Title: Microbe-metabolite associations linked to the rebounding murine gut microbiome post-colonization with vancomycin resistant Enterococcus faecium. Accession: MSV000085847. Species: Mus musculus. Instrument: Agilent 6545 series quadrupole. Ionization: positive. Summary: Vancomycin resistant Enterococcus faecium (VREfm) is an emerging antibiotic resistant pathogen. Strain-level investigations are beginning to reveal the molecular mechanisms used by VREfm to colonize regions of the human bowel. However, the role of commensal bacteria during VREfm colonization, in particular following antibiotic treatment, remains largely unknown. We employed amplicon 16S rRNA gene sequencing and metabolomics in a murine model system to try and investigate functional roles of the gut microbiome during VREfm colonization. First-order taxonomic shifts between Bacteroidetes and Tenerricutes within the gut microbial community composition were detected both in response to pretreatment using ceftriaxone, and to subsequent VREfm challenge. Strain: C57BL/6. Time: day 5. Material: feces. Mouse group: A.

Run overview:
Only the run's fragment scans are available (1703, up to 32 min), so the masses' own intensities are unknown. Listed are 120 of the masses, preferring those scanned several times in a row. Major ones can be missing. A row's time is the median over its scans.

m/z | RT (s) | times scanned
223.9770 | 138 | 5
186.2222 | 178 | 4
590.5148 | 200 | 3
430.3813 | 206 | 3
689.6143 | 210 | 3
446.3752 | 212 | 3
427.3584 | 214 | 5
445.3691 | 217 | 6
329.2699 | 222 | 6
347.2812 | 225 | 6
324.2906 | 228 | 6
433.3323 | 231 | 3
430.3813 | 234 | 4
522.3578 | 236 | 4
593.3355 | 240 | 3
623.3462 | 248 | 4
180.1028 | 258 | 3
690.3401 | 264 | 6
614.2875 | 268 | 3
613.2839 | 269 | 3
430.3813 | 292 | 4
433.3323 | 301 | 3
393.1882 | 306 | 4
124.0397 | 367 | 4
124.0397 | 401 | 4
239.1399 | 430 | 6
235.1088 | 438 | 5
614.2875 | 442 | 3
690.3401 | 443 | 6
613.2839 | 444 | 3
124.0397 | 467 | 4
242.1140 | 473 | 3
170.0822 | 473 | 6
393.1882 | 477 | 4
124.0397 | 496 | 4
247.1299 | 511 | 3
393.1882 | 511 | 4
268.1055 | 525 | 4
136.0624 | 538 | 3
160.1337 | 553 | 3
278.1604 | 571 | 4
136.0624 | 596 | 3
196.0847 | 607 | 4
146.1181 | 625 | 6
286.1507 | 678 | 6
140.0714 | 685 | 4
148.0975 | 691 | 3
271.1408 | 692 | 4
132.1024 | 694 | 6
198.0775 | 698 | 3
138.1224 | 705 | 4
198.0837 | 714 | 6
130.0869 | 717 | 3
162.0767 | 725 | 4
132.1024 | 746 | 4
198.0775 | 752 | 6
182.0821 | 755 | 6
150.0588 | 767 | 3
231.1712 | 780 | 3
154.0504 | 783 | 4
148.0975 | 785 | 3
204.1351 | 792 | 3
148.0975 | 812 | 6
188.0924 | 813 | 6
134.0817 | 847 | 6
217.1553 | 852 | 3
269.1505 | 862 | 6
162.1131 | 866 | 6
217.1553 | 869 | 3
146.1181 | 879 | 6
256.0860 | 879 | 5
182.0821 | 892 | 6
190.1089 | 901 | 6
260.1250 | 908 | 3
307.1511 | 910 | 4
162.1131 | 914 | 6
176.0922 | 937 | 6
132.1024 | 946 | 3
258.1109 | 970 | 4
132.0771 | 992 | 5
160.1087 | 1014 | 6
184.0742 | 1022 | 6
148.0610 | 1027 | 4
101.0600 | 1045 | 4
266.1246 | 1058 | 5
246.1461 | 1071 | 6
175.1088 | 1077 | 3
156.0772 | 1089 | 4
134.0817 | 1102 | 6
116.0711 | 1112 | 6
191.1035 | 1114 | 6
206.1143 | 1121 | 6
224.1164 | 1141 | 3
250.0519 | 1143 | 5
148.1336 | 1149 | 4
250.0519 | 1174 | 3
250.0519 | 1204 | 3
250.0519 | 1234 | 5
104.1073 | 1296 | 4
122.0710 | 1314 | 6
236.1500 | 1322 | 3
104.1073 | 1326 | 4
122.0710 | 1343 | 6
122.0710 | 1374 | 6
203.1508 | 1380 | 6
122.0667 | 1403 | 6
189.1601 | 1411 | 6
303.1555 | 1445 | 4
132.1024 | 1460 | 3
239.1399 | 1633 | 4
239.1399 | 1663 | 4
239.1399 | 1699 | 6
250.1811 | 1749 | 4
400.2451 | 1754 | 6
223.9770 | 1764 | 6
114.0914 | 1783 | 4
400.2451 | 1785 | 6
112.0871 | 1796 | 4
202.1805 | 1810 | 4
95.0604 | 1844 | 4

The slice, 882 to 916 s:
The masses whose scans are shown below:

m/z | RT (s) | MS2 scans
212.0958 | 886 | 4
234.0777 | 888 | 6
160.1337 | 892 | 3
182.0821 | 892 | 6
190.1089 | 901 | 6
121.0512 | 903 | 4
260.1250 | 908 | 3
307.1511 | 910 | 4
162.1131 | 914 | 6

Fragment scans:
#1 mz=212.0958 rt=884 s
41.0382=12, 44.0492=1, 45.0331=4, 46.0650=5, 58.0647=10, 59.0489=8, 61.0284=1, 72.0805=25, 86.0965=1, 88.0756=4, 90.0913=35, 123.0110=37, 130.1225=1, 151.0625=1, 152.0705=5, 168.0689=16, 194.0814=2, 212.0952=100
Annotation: Composition C7H18NO4S+; not identified further. Class: Organic sulfonic acids and derivatives.
Assigned peaks: 212.0952: precursor | 168.0689: C5H14NO3S+ (loss of C2H4O) | 123.0110: C3H7O3S+ (loss of C4H11NO) | 90.0913: C4H12NO+ (loss of C3H6O3S) | 88.0756: C4H10NO+ (loss of C3H8O3S) | 72.0805: C4H10N+ (loss of C3H8O4S) | 59.0489: C3H7O+ (loss of C4H11NO3S) | 58.0647: C3H8N+ (loss of C4H10O4S) | 46.0650: C2H8N+ (loss of C5H10O4S) | 45.0331: C2H5O+ (loss of C5H13NO3S) | 41.0382: C3H5+

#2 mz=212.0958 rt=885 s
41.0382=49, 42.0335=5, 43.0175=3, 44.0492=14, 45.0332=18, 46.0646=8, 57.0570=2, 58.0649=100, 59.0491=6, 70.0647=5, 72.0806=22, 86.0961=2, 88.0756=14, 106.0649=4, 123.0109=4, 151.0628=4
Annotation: [M]+ of C7H18NO4S, probably C[N+](C)(CCO)CCCS(=O)(=O)[O-]. Class: Organic sulfonic acids and derivatives.
Assigned peaks: 123.0109: C3H7O3S+ (loss of C4H11NO) | 106.0649: C7H8N+ | 88.0756: C4H10NO+ (loss of C3H8O3S) | 72.0806: C4H10N+ (loss of C3H8O4S) | 70.0647: C4H8N+ | 59.0491: C3H7O+ (loss of C4H11NO3S) | 58.0649: C3H8N+ dimethyliminium | 46.0646: C2H8N+ (loss of C5H10O4S) | 45.0332: C2H5O+ (loss of C5H13NO3S) | 44.0492: C2H6N+ (loss of C5H12O4S) | 42.0335: C2H4N+ | 41.0382: C3H5+
Chance of each structure for C7H17NO4S [M]+: 0.81 C[N+](C)(CCO)CCCS(=O)(=O)[O-] | 0.19 something else

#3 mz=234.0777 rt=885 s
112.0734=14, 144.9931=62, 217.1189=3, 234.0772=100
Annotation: Likely formula C7H17NO4S ([M+Na]+, ion C7H17NNaO4S+).
Assigned peaks: 234.0772: precursor | 144.9931: C3H6NaO3S+ (loss of C4H11NO) | 112.0734: C4H11NNaO+ (loss of C3H6O3S)
Chance of each structure for C7H17NO4S [M+Na]+: 0.32 C[N+](C)(CCO)CCCS(=O)(=O)[O-] | 0.68 something else

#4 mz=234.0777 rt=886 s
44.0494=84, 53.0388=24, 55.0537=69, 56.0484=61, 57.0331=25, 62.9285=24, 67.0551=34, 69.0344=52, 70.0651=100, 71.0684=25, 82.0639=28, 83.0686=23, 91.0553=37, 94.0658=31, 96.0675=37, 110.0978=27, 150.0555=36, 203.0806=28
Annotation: Composition C7H17NNaO4S+; not identified further. Another ion of the same compound would help confirm this.
Assigned peaks: 94.0658: C6H8N+ | 70.0651: C4H8N+ | 69.0344: C4H5O+ | 57.0331: C3H5O+ | 56.0484: C3H6N+ | 55.0537: C4H7+ | 53.0388: C4H5+ | 44.0494: C2H6N+ (loss of C5H11NaO4S)

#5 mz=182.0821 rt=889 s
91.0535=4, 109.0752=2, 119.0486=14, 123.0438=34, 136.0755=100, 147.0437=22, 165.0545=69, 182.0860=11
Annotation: [M+H]+ of Tyrosine (C9H11NO3); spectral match. C(c1ccc(O)cc1)C(N)C(=O)O. Compound class: Organic acids and derivatives / Carboxylic acids and derivatives.
Assigned peaks: 165.0545: C9H9O3+ (loss of NH3) | 147.0437: C9H7O2+ (loss of H2O + NH3) | 136.0755: C8H10NO+ (loss of CH2O2) | 123.0438: C7H7O2+ (loss of C2H5NO) | 119.0486: C8H7O+ (loss of CH5NO2) | 91.0535: C7H7+ (loss of C2H5NO3)

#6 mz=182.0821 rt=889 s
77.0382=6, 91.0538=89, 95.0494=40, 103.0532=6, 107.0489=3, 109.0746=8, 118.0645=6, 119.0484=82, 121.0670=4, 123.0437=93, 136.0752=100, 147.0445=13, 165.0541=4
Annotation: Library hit: Tyrosine; C9H11NO3; [M+H]+; NC(Cc1ccc(O)cc1)C(=O)O. Class: Carboxylic acids and derivatives.
Assigned peaks: 147.0445: C9H7O2+ (loss of H2O + NH3) | 136.0752: C8H10NO+ tyrosine immonium | 123.0437: C7H7O2+ (loss of C2H5NO) | 119.0484: C8H7O+ (loss of CH5NO2) | 118.0645: C8H8N+ (loss of CH2O2 + H2O) | 103.0532: C8H7+ (loss of CH5NO3) | 95.0494: C6H7O+ (loss of C3H5NO2) | 91.0538: C7H7+ benzyl/tropylium

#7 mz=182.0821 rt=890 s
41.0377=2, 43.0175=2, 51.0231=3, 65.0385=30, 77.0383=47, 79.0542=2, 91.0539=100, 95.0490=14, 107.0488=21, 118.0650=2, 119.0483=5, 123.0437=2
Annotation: Composition C9H12NO3+; not identified further.
Assigned peaks: 119.0483: C8H7O+ (loss of CH5NO2) | 107.0488: C7H7O+ (loss of C2H5NO2) | 95.0490: C6H7O+ (loss of C3H5NO2) | 91.0539: C7H7+ (loss of C2H5NO3) | 77.0383: C6H5+ (loss of C3H7NO3) | 65.0385: C5H5+ (loss of C4H7NO3)

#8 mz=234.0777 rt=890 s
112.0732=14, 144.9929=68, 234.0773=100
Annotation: Likely formula C7H17NO4S ([M+Na]+, ion C7H17NNaO4S+). Class: Organic sulfonic acids and derivatives.
Assigned peaks: 234.0773: precursor | 144.9929: C3H6NaO3S+ (loss of C4H11NO) | 112.0732: C4H11NNaO+ (loss of C3H6O3S)
Chance of each structure for C7H17NO4S [M+Na]+: 0.50 C[N+](C)(CCO)CCCS(=O)(=O)[O-] | 0.50 something else

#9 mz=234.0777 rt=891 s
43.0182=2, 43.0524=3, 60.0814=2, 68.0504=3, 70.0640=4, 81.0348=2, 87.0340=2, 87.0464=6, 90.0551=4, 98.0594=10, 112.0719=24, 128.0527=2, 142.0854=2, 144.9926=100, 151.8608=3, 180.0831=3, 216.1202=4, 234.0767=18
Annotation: Likely formula C7H17NO4S ([M+Na]+, ion C7H17NNaO4S+). Class: Organic sulfonic acids and derivatives.
Assigned peaks: 234.0767: precursor | 144.9926: C3H6NaO3S+ (loss of C4H11NO) | 98.0594: C5H8NO+
Chance of each structure for C7H17NO4S [M+Na]+: 0.27 C[N+](C)(CCO)CCCS(=O)(=O)[O-] | 0.73 something else

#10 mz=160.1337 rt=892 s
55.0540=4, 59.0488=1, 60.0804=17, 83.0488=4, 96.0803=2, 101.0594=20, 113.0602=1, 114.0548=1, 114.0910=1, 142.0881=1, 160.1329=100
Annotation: Composition C8H18NO2+; not identified further.
Assigned peaks: 160.1329: precursor | 101.0594: C5H9O2+ (loss of C3H9N) | 96.0803: C6H10N+ | 83.0488: C5H7O+ | 60.0804: C3H10N+ (loss of C5H8O2) | 59.0488: C3H7O+ (loss of C5H11NO) | 55.0540: C4H7+ (loss of C4H11NO2)

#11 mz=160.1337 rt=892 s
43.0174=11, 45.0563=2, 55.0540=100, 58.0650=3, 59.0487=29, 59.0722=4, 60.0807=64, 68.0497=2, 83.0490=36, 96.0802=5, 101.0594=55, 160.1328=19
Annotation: Composition C8H18NO2+; not identified further.
Assigned peaks: 160.1328: precursor | 101.0594: C5H9O2+ (loss of C3H9N) | 96.0802: C6H10N+ | 83.0490: C5H7O+ | 60.0807: C3H10N+ (loss of C5H8O2) | 59.0487: C3H7O+ (loss of C5H11NO) | 55.0540: C4H7+ (loss of C4H11NO2) | 43.0174: C2H3O+ (loss of C6H15NO)

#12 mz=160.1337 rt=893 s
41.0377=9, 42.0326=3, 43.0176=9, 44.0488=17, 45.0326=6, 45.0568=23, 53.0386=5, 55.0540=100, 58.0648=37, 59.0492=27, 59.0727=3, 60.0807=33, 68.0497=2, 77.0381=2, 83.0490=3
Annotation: Composition C8H18NO2+; not identified further.
Assigned peaks: 60.0807: C3H10N+ (loss of C5H8O2) | 59.0492: C3H7O+ (loss of C5H11NO) | 58.0648: C3H8N+ (loss of C5H10O2) | 55.0540: C4H7+ (loss of C4H11NO2) | 53.0386: C4H5+ | 45.0326: C2H5O+ (loss of C6H13NO) | 44.0488: C2H6N+ (loss of C6H12O2) | 43.0176: C2H3O+ (loss of C6H15NO) | 41.0377: C3H5+ (loss of C5H13NO2)

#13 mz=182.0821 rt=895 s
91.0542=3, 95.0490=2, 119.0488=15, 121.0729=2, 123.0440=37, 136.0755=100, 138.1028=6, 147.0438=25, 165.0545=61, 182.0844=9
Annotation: Tyrosine, C9H11NO3, [M+H]+, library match (level 2). SMILES NC(Cc1ccc(O)cc1)C(=O)O. Class: Carboxylic acids and derivatives.
Assigned peaks: 165.0545: C9H9O3+ (loss of NH3) | 147.0438: C9H7O2+ (loss of H2O + NH3) | 136.0755: C8H10NO+ (loss of CH2O2) | 123.0440: C7H7O2+ (loss of C2H5NO) | 119.0488: C8H7O+ (loss of CH5NO2) | 95.0490: C6H7O+ (loss of C3H5NO2) | 91.0542: C7H7+ (loss of C2H5NO3)

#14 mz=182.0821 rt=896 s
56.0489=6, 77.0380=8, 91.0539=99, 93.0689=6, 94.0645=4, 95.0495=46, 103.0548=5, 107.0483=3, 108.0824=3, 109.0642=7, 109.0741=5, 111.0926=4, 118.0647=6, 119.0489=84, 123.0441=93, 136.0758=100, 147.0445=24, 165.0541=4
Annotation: [M+H]+, C9H11NO3, NC(Cc1ccc(O)cc1)C(=O)O, Tyrosine [level 2].
Assigned peaks: 147.0445: C9H7O2+ (loss of H2O + NH3) | 136.0758: C8H10NO+ tyrosine immonium | 123.0441: C7H7O2+ (loss of C2H5NO) | 119.0489: C8H7O+ (loss of CH5NO2) | 118.0647: C8H8N+ (loss of CH2O2 + H2O) | 103.0548: C8H7+ (loss of CH5NO3) | 95.0495: C6H7O+ (loss of C3H5NO2) | 91.0539: C7H7+ benzyl/tropylium

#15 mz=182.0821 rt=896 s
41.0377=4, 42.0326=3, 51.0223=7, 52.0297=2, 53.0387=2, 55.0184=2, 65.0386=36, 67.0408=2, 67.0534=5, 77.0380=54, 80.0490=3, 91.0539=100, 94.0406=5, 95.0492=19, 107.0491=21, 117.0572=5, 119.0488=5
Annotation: Composition C9H12NO3+; not identified further.
Assigned peaks: 119.0488: C8H7O+ (loss of CH5NO2) | 107.0491: C7H7O+ (loss of C2H5NO2) | 95.0492: C6H7O+ (loss of C3H5NO2) | 91.0539: C7H7+ (loss of C2H5NO3) | 77.0380: C6H5+ (loss of C3H7NO3) | 67.0534: C5H7+ (loss of C4H5NO3) | 65.0386: C5H5+ (loss of C4H7NO3) | 51.0223: C4H3+ (loss of C5H9NO3) | 41.0377: C3H5+ (loss of C6H7NO3)

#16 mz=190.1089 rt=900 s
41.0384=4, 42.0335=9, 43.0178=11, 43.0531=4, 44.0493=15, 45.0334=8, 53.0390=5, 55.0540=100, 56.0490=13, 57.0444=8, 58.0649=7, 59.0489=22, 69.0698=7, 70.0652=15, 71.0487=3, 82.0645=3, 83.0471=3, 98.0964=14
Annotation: Precursor loses C6H10O4 to 44.0493. Small ions: 98.0964 C6H12N+, 70.0652 C4H8N+, 69.0698 C5H9+, 59.0489 C3H7O+, 58.0649 C3H8N+, 57.0444 C2H5N2+, 56.0490 C3H6N+, 55.0540 C4H7+, 45.0334 C2H5O+, 44.0493 C2H6N+, 43.0178 C2H3O+, 42.0335 C2H4N+. Commonly read as 70.0652 (proline immonium), though other structures fit. Ranked ion formulas (unconfirmed): C9H12N5+, score 0.41. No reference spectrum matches.

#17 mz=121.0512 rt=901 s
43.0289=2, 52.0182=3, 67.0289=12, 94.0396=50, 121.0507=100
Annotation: Putatively Purine (C5H4N4, [M+H]+): c1ncc2nc[nH]c2n1.
Assigned peaks: 121.0507: precursor | 94.0396: C4H4N3+ (loss of HCN) | 67.0289: C3H3N2+ (loss of C2H2N2) | 52.0182: C3H2N+ (loss of C2H3N3)

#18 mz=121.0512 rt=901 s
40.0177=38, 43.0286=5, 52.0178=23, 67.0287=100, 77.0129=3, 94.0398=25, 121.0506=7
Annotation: Putatively Purine (C5H4N4, [M+H]+): c1ncc2nc[nH]c2n1. Belongs to Organoheterocyclic compounds / Imidazopyrimidines.
Assigned peaks: 121.0506: precursor | 94.0398: C4H4N3+ (loss of HCN) | 67.0287: C3H3N2+ (loss of C2H2N2) | 52.0178: C3H2N+ (loss of C2H3N3) | 40.0177: C2H2N+ (loss of C3H3N3)

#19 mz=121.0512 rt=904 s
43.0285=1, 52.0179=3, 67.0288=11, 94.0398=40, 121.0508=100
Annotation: [M+H]+ of C5H4N4, probably Purine, c1ncc2nc[nH]c2n1.
Assigned peaks: 121.0508: precursor | 94.0398: C4H4N3+ (loss of HCN) | 67.0288: C3H3N2+ (loss of C2H2N2) | 52.0179: C3H2N+ (loss of C2H3N3)
Chance of each structure for C5H4N4 [M+H]+: 0.86 Purine, c1ncc2nc[nH]c2n1 | 0.14 something else

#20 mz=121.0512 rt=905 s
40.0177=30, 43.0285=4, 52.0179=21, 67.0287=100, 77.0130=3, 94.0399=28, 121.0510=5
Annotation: Neutral formula C5H4N4 ([M+H]+); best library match Purine, SMILES c1ncc2nc[nH]c2n1. A positional isomer or stereoisomer could give the same spectrum.
Assigned peaks: 121.0510: precursor | 94.0399: C4H4N3+ (loss of HCN) | 67.0287: C3H3N2+ (loss of C2H2N2) | 52.0179: C3H2N+ (loss of C2H3N3) | 40.0177: C2H2N+ (loss of C3H3N3)

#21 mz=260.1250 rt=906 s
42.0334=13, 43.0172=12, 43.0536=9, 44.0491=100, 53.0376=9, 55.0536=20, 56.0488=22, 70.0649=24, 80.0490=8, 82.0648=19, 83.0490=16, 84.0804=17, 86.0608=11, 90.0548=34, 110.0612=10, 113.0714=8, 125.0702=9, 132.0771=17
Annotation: Composition C10H18N3O5+; not identified further. A better scan would help confirm this.
Assigned peaks: 132.0771: C4H10N3O2+ (loss of C6H8O3) | 125.0702: C6H9N2O+ (loss of C4H9NO4) | 113.0714: C5H9N2O+ (loss of C5H9NO4) | 90.0548: C3H8NO2+ (loss of C7H10N2O3) | 86.0608: C4H8NO+ (loss of C6H10N2O4) | 84.0804: C5H10N+ (loss of C5H8N2O5) | 83.0490: C5H7O+ (loss of C5H11N3O4) | 82.0648: C5H8N+ (loss of C5H10N2O5) | 80.0490: C5H6N+ (loss of C5H12N2O5) | 70.0649: C4H8N+ (loss of C6H10N2O5) | 56.0488: C3H6N+ | 55.0536: C4H7+ | 53.0376: C4H5+ | 44.0491: C2H6N+ | 43.0536: C3H7+ | 43.0172: C2H3O+ | 42.0334: C2H4N+

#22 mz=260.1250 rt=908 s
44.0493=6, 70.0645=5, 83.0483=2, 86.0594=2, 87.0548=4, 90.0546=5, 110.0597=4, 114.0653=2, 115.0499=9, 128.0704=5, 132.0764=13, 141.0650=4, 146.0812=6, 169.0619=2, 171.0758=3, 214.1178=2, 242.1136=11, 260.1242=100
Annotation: Composition C10H18N3O5+; not identified further.
Assigned peaks: 260.1242: precursor | 242.1136: C10H16N3O4+ (loss of H2O) | 214.1178: C9H16N3O3+ (loss of CH2O2) | 171.0758: C7H11N2O3+ (loss of C3H7NO2) | 146.0812: C6H12NO3+ (loss of C4H6N2O2) | 141.0650: C6H9N2O2+ (loss of C4H9NO3) | 132.0764: C4H10N3O2+ (loss of C6H8O3) | 128.0704: C6H10NO2+ (loss of C4H8N2O3) | 115.0499: C4H7N2O2+ (loss of C6H11NO3) | 114.0653: C4H8N3O+ (loss of C6H10O4) | 110.0597: C6H8NO+ (loss of C4H10N2O4) | 90.0546: C3H8NO2+ (loss of C7H10N2O3) | 87.0548: C3H7N2O+ (loss of C7H11NO4) | 86.0594: C4H8NO+ (loss of C6H10N2O4) | 83.0483: C5H7O+ (loss of C5H11N3O4) | 70.0645: C4H8N+ (loss of C6H10N2O5) | 44.0493: C2H6N+

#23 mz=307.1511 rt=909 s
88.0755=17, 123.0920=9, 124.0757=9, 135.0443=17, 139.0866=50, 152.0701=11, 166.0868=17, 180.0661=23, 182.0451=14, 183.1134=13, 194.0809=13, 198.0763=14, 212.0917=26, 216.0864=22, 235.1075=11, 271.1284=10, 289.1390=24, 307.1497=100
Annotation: Likely formula C12H22N2O7 ([M+H]+, ion C12H23N2O7+).
Assigned peaks: 307.1497: precursor | 289.1390: C12H21N2O6+ (loss of H2O) | 271.1284: C12H19N2O5+ (loss of 2 H2O) | 235.1075: C12H15N2O3+ | 216.0864: C9H14NO5+ (loss of C3H9NO2) | 212.0917: C10H14NO4+ | 198.0763: C9H12NO4+ | 194.0809: C10H12NO3+ | 183.1134: C9H15N2O2+ (loss of C3H8O5) | 180.0661: C9H10NO3+ | 166.0868: C9H12NO2+ | 152.0701: C8H10NO2+ | 139.0866: C7H11N2O+ (loss of C5H12O6) | 135.0443: C8H7O2+ | 124.0757: C7H10NO+ (loss of C5H13NO6) | 123.0920: C7H11N2+ (loss of C5H12O7) | 88.0755: C4H10NO+
Chance of each structure for C12H22N2O7 [M+H]+: 0.13 CNC(C(C)O)C1OC(O)(C(=O)O)CC(O)C1NC(C)=O (in silico) | 0.87 something else

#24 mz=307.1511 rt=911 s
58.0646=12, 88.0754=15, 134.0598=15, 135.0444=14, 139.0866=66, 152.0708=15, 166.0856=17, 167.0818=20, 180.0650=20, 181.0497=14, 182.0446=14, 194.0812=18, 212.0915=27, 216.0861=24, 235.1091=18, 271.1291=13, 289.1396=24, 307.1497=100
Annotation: Likely formula C12H22N2O7 ([M+H]+, ion C12H23N2O7+).
Assigned peaks: 307.1497: precursor | 289.1396: C12H21N2O6+ (loss of H2O) | 271.1291: C12H19N2O5+ (loss of 2 H2O) | 216.0861: C9H14NO5+ (loss of C3H9NO2) | 212.0915: C10H14NO4+ | 194.0812: C10H12NO3+ | 181.0497: C9H9O4+ | 180.0650: C9H10NO3+ | 167.0818: C8H11N2O2+ | 166.0856: C9H12NO2+ | 152.0708: C8H10NO2+ | 139.0866: C7H11N2O+ (loss of C5H12O6) | 135.0444: C8H7O2+ | 134.0598: C8H8NO+ | 88.0754: C4H10NO+ | 58.0646: C3H8N+
Chance of each structure for C12H22N2O7 [M+H]+: 0.13 CNC(C(C)O)C1OC(O)(C(=O)O)CC(O)C1NC(C)=O (in silico) | 0.87 something else

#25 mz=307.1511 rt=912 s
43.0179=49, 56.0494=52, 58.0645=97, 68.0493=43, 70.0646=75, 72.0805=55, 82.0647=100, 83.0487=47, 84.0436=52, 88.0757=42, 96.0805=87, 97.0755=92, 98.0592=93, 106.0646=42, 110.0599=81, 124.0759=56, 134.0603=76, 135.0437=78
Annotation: Likely formula C12H22N2O7 ([M+H]+, ion C12H23N2O7+). A better scan would help confirm this.
Assigned peaks: 135.0437: C8H7O2+ | 134.0603: C8H8NO+ | 124.0759: C7H10NO+ (loss of C5H13NO6) | 110.0599: C6H8NO+ (loss of C6H15NO6) | 106.0646: C7H8N+ | 98.0592: C5H8NO+ | 97.0755: C5H9N2+ | 96.0805: C6H10N+ | 88.0757: C4H10NO+ | 84.0436: C4H6NO+ | 83.0487: C5H7O+ | 82.0647: C5H8N+ | 72.0805: C4H10N+ | 70.0646: C4H8N+ | 68.0493: C4H6N+ | 58.0645: C3H8N+ | 56.0494: C3H6N+ | 43.0179: C2H3O+

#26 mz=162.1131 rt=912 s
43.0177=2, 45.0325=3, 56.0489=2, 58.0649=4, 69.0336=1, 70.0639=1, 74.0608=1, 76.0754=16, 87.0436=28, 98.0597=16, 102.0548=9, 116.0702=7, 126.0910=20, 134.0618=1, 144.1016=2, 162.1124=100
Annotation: Composition C7H16NO3+; not identified further.
Assigned peaks: 162.1124: precursor | 144.1016: C7H14NO2+ (loss of H2O) | 126.0910: C7H12NO+ (loss of 2 H2O) | 116.0702: C5H10NO2+ (loss of C2H6O) | 102.0548: C4H8NO2+ (loss of C3H8O) | 98.0597: C5H8NO+ | 87.0436: C4H7O2+ (loss of C3H9NO) | 76.0754: C3H10NO+ (loss of C4H6O2) | 58.0649: C3H8N+ (loss of C4H8O3) | 56.0489: C3H6N+ (loss of C4H10O3) | 45.0325: C2H5O+ (loss of C5H11NO2) | 43.0177: C2H3O+ (loss of C5H13NO2)

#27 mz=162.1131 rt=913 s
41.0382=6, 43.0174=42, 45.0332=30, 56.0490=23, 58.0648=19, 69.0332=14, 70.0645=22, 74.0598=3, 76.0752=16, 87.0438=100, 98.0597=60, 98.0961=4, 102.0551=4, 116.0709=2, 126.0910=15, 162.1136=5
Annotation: Composition C7H16NO3+; not identified further.
Assigned peaks: 162.1136: precursor | 126.0910: C7H12NO+ (loss of 2 H2O) | 102.0551: C4H8NO2+ (loss of C3H8O) | 98.0961: C6H12N+ (loss of CH2O2 + H2O) | 98.0597: C5H8NO+ | 87.0438: C4H7O2+ (loss of C3H9NO) | 76.0752: C3H10NO+ (loss of C4H6O2) | 70.0645: C4H8N+ (loss of C3H8O3) | 69.0332: C4H5O+ | 58.0648: C3H8N+ (loss of C4H8O3) | 56.0490: C3H6N+ (loss of C4H10O3) | 45.0332: C2H5O+ (loss of C5H11NO2) | 43.0174: C2H3O+ (loss of C5H13NO2) | 41.0382: C3H5+ (loss of C4H11NO3)

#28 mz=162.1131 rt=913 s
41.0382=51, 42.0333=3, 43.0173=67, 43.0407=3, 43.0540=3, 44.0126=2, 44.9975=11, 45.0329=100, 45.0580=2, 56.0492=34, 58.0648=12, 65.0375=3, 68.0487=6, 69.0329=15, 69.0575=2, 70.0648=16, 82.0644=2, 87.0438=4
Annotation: Composition C7H16NO3+; not identified further.
Assigned peaks: 70.0648: C4H8N+ (loss of C3H8O3) | 69.0329: C4H5O+ | 68.0487: C4H6N+ | 58.0648: C3H8N+ (loss of C4H8O3) | 56.0492: C3H6N+ (loss of C4H10O3) | 45.0329: C2H5O+ (loss of C5H11NO2) | 44.9975: CHO2+ (loss of C6H15NO) | 43.0173: C2H3O+ (loss of C5H13NO2) | 41.0382: C3H5+ (loss of C4H11NO3)

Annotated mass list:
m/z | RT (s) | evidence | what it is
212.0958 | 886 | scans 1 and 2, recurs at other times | likely C[N+](C)(CCO)CCCS(=O)(=O)[O-], C7H18NO4S [M]+, usually a lab contaminant (perhaps background, or a peak's tail)
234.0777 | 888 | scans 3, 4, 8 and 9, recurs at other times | probably C7H17NO4S [M+Na]+ (perhaps background, or a peak's tail)
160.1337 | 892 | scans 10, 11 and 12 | C8H18NO2+
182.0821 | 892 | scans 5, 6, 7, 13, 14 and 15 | putatively Tyrosine, C9H11NO3 [M+H]+
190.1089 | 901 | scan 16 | unassigned
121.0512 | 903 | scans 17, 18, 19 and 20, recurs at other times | putatively Purine, C5H4N4 [M+H]+ (perhaps background, or a peak's tail)
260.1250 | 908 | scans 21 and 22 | probably C10H18N3O5+
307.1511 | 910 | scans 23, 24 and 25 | probably C12H22N2O7 [M+H]+
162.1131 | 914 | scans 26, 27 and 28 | C7H16NO3+